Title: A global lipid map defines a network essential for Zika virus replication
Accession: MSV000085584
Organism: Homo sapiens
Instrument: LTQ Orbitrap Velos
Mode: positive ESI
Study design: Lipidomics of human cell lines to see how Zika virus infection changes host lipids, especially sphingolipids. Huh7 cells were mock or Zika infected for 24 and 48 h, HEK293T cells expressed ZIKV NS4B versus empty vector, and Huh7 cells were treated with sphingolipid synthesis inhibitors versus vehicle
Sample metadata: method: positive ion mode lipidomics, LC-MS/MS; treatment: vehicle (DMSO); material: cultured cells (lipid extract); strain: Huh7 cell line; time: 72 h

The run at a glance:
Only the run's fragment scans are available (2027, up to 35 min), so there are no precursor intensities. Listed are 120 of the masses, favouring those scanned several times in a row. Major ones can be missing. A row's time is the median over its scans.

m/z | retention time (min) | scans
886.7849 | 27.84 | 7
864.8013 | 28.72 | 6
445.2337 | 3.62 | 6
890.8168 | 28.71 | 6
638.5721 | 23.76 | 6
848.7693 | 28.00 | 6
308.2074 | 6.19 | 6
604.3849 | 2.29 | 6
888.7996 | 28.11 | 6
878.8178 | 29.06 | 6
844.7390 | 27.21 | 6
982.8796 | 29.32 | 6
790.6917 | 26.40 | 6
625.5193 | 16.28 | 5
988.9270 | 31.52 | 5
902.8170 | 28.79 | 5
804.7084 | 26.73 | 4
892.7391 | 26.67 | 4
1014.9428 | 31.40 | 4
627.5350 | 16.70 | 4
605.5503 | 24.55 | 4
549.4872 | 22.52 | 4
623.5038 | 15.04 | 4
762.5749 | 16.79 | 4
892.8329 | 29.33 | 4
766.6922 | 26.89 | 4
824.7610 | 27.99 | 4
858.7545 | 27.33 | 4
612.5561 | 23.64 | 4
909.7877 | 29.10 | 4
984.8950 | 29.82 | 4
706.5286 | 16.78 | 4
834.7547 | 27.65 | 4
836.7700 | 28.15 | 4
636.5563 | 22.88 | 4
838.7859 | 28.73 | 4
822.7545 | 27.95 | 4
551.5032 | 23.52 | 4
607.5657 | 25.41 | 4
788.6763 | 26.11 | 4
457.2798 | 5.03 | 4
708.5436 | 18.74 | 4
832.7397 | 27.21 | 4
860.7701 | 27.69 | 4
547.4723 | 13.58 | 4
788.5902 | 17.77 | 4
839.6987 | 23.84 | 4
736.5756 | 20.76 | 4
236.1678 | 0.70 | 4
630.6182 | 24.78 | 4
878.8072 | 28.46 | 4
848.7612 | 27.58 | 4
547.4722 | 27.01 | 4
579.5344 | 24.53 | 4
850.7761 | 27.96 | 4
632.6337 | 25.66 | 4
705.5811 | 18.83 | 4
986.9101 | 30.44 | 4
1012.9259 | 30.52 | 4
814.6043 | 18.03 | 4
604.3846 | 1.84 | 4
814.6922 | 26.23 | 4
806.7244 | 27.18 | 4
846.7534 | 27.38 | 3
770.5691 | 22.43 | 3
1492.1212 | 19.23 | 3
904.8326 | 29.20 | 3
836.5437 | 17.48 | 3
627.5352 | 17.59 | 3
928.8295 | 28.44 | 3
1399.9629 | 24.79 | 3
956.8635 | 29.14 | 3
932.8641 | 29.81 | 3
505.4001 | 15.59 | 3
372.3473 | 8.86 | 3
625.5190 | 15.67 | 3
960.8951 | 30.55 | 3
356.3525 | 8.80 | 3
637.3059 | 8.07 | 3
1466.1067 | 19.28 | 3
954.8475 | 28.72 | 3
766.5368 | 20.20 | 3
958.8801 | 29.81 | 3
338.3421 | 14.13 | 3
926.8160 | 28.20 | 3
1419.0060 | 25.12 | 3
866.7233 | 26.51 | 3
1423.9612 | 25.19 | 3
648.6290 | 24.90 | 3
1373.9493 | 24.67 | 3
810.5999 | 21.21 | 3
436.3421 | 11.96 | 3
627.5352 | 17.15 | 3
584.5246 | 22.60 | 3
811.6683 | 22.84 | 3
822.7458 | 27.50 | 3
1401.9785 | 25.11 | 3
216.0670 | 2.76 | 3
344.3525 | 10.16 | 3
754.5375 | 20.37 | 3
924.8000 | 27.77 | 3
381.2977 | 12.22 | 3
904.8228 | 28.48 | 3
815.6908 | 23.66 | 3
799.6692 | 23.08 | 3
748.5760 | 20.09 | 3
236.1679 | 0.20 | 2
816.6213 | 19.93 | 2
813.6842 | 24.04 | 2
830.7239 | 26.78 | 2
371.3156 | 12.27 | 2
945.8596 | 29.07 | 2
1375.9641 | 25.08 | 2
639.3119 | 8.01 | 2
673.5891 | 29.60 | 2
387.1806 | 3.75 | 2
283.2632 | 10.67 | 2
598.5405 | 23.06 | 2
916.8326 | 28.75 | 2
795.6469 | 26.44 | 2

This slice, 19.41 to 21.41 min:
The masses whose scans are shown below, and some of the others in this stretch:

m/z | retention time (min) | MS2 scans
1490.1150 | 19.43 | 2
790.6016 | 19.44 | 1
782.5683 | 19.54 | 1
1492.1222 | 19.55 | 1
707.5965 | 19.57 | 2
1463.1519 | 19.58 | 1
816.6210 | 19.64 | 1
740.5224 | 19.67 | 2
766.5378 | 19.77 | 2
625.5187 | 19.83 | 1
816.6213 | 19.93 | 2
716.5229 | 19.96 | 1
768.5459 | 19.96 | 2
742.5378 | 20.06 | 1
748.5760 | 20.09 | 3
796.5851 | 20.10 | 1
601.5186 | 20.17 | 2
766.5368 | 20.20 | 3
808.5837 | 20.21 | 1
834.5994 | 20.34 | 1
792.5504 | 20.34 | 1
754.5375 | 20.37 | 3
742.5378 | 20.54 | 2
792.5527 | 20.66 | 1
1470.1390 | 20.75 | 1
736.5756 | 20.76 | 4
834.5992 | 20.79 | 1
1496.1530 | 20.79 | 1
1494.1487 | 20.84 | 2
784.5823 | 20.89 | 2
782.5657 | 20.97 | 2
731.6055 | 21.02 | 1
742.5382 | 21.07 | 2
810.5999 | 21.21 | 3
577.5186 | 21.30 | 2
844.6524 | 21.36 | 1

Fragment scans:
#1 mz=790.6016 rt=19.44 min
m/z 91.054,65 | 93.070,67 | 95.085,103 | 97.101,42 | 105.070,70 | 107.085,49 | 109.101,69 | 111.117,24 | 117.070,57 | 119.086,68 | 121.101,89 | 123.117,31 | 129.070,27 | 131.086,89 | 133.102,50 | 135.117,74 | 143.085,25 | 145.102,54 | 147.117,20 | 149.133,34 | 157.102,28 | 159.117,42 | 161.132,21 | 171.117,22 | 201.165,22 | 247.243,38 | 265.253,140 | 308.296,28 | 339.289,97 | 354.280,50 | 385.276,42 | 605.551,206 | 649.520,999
Fragments with one fitting formula: 145.102 C11H13+, 135.117 C10H15+, 133.102 C10H13+, 131.086 C10H11+, 121.101 C9H13+, 119.086 C9H11+, 117.070 C9H9+, 109.101 C8H13+, 105.070 C8H9+, 95.085 C7H11+, 93.070 C7H9+, 91.054 C7H7+.

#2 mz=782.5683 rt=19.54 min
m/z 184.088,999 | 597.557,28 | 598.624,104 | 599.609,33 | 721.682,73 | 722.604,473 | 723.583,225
Best ion formula, uncertain: C44H81NO8P+. This scan alone may not settle the call. Confidence 0.78.
Assigned peaks: 184.088: C13H12O+•

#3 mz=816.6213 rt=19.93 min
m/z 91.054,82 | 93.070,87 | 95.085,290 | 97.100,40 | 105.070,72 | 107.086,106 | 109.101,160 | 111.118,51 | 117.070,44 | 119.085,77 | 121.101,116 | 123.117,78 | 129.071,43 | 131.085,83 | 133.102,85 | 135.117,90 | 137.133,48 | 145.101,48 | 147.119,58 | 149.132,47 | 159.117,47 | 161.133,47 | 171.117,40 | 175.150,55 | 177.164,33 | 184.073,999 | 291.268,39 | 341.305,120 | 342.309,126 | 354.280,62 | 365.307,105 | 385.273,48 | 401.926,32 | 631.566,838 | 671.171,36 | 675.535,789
Fragments with one fitting formula: 135.117 C10H15+, 133.102 C10H13+, 131.085 C10H11+, 123.117 C9H15+, 121.101 C9H13+, 119.085 C9H11+, 109.101 C8H13+, 107.086 C8H11+, 105.070 C8H9+, 95.085 C7H11+, 93.070 C7H9+, 91.054 C7H7+.

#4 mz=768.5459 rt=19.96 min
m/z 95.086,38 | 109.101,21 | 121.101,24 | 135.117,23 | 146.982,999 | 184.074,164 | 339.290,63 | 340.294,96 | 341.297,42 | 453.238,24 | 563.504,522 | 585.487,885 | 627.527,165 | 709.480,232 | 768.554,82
Best ion formula, uncertain: C43H77NO8P+. The selected precursor is its M+2 isotope peak. Confidence 0.73.

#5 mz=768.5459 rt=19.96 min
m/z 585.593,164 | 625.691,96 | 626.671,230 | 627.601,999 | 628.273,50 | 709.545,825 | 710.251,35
Best ion formula, uncertain: C43H77NO8P+. The selected precursor is its M+2 isotope peak.

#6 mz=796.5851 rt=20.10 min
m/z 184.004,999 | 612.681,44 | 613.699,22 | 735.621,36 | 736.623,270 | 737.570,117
Best ion formula, uncertain: C45H83NO8P+. This scan alone may not settle the call.

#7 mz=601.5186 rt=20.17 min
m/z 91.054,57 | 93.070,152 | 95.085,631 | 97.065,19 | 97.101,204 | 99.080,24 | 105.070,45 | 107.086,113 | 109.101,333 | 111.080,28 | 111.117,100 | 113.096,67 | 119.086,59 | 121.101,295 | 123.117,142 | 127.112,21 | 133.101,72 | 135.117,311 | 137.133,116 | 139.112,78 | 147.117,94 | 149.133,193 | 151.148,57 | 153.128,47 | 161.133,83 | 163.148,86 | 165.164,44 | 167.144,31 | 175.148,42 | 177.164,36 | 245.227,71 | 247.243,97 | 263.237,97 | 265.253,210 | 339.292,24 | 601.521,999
Ion C39H69O4+, likely [M+H-H2O]+ of C39H70O5; structure open. Confidence 0.84.
Assigned peaks: 91.054: C7H7+; 93.070: C7H9+; 95.085: C7H11+; 97.101: C7H13+; 105.070: C8H9+; 107.086: C8H11+; 109.101: C8H13+; 111.080: C7H11O+; 111.117: C8H15+; 113.096: C7H13O+; 119.086: C9H11+; 121.101: C9H13+; 123.117: C9H15+; 133.101: C10H13+; 135.117: C10H15+; 137.133: C10H17+; 139.112: C9H15O+; 147.117: C11H15+; 149.133: C11H17+; 151.148: C11H19+; 153.128: C10H17O+; 161.133: C12H17+; 163.148: C12H19+; 165.164: C12H21+; 167.144: C11H19O+; 175.148: C13H19+; 177.164: C13H21+; 245.227: C18H29+; 247.243: C18H31+; 263.237: C18H31O+; 265.253: C18H33O+; 601.521: C39H69O4+ precursor

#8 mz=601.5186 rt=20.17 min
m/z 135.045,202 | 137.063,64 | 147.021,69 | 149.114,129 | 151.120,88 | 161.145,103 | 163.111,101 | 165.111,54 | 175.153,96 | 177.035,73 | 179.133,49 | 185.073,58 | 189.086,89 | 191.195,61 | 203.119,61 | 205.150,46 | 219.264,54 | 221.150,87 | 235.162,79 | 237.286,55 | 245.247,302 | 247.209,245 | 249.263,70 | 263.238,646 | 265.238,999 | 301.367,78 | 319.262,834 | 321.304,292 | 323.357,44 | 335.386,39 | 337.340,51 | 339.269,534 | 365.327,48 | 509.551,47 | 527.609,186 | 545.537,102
Best ion formula, uncertain: C39H69O4+.

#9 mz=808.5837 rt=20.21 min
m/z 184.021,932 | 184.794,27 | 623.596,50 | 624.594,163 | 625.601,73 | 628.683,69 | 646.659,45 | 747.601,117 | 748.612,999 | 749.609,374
Best ion formula, uncertain: C46H83NO8P+.

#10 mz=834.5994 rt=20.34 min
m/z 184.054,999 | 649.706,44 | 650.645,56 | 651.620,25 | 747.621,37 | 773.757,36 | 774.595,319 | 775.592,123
Best ion formula, uncertain: C48H85NO8P+. This scan alone may not settle the call. Some main peaks are unassigned, so the spectrum may be mixed.

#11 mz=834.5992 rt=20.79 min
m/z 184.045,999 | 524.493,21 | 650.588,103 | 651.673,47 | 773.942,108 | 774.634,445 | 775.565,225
Best ion formula, uncertain: C48H85NO8P+. This scan alone may not settle the call.

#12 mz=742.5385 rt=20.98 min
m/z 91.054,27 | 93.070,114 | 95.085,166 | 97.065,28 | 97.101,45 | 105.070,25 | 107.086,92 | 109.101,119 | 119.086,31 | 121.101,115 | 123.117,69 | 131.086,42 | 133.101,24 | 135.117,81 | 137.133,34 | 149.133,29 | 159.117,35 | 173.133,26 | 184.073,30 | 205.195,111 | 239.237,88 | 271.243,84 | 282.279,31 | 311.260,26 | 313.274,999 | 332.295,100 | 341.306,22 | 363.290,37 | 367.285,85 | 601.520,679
Fragments are those of a phosphatidylethanolamine. Mass fits PE 36:3, C41H76NO8P, as [M+H]+. Sum composition; the individual chains are not resolved.
Assigned peaks: 93.070: C7H9+; 95.085: C7H11+; 97.101: C7H13+; 107.086: C8H11+; 109.101: C8H13+; 121.101: C9H13+; 123.117: C9H15+; 131.086: C10H11+; 135.117: C10H15+; 205.195: C15H25+; 239.237: C16H31O+; 271.243: C20H31+; 313.274: C19H37O3+; 332.295: C22H38NO+; 367.285: C22H39O4+; 601.520: C39H69O4+ (loss of C2H8NO4P)

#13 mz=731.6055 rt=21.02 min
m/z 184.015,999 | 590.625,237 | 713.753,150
Best ion formula, uncertain: C41H84N2O6P+. This scan alone may not settle the call.

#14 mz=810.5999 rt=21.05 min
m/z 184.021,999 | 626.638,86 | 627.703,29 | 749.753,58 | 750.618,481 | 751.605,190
Best ion formula, uncertain: C46H85NO8P+. This scan alone may not settle the call.

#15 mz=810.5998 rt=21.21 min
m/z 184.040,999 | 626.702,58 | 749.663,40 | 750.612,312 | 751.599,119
Ion C46H85NO8P+, likely [M+H]+ of C46H84NO8P; structure open. Confidence 0.75. Likely class: Glycerophospholipids.
Assigned peaks: 184.040: C11H6NO2+; 751.599: C45H84O6P+ (loss of CHNO2)

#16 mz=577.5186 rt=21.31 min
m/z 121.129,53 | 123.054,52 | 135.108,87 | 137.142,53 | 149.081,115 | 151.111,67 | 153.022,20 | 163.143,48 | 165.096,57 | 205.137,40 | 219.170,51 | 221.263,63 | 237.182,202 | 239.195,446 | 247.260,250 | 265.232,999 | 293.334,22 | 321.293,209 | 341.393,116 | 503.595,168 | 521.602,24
Ion formula C37H69O4+; adduct and structure open. This scan alone may not settle the call. Some main peaks are unassigned, so the spectrum may be mixed.

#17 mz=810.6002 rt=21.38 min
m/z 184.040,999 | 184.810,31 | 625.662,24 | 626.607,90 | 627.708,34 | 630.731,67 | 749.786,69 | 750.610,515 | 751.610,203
Ion C46H85NO8P+, likely [M+H]+ of C46H84NO8P; structure open. Confidence 0.89. Likely class: Glycerophospholipids.
Assigned peaks: 184.040: C11H6NO2+; 626.607: C39H80NO4+ (loss of C7H5O4P)

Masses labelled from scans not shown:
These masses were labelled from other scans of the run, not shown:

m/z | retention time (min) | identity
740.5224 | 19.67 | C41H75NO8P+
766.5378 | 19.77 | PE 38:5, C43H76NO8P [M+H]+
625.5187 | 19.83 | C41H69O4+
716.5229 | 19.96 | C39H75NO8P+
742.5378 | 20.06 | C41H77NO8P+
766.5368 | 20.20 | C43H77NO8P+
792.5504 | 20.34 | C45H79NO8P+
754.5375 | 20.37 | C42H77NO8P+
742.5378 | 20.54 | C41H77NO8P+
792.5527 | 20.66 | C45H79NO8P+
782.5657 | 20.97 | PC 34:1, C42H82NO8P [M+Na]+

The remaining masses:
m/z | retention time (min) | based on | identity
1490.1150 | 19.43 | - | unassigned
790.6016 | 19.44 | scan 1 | unassigned
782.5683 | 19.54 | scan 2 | tentatively C44H81NO8P+
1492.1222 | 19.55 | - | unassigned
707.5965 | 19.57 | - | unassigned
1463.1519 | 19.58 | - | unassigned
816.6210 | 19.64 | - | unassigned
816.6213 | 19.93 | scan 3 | unassigned
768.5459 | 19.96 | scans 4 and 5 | perhaps an isotope peak of C43H77NO8P+
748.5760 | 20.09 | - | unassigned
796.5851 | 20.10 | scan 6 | tentatively C45H83NO8P+
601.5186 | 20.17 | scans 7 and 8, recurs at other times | probably C39H70O5 [M+H-H2O]+ (perhaps background, or a peak's tail)
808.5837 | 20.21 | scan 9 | tentatively C46H83NO8P+
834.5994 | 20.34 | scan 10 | tentatively C48H85NO8P+ (the spectrum may be mixed)
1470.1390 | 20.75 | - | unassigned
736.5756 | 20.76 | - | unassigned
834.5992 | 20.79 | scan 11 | tentatively C48H85NO8P+
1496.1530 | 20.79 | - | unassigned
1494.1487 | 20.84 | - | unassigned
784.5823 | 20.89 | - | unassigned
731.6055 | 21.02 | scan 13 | tentatively C41H84N2O6P+
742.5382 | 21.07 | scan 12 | PE 36:3, C41H76NO8P [M+H]+
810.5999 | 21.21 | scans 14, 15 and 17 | probably C46H84NO8P [M+H]+
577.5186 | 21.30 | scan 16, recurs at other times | probably C37H69O4+ (the spectrum may be mixed) (perhaps background, or a peak's tail)
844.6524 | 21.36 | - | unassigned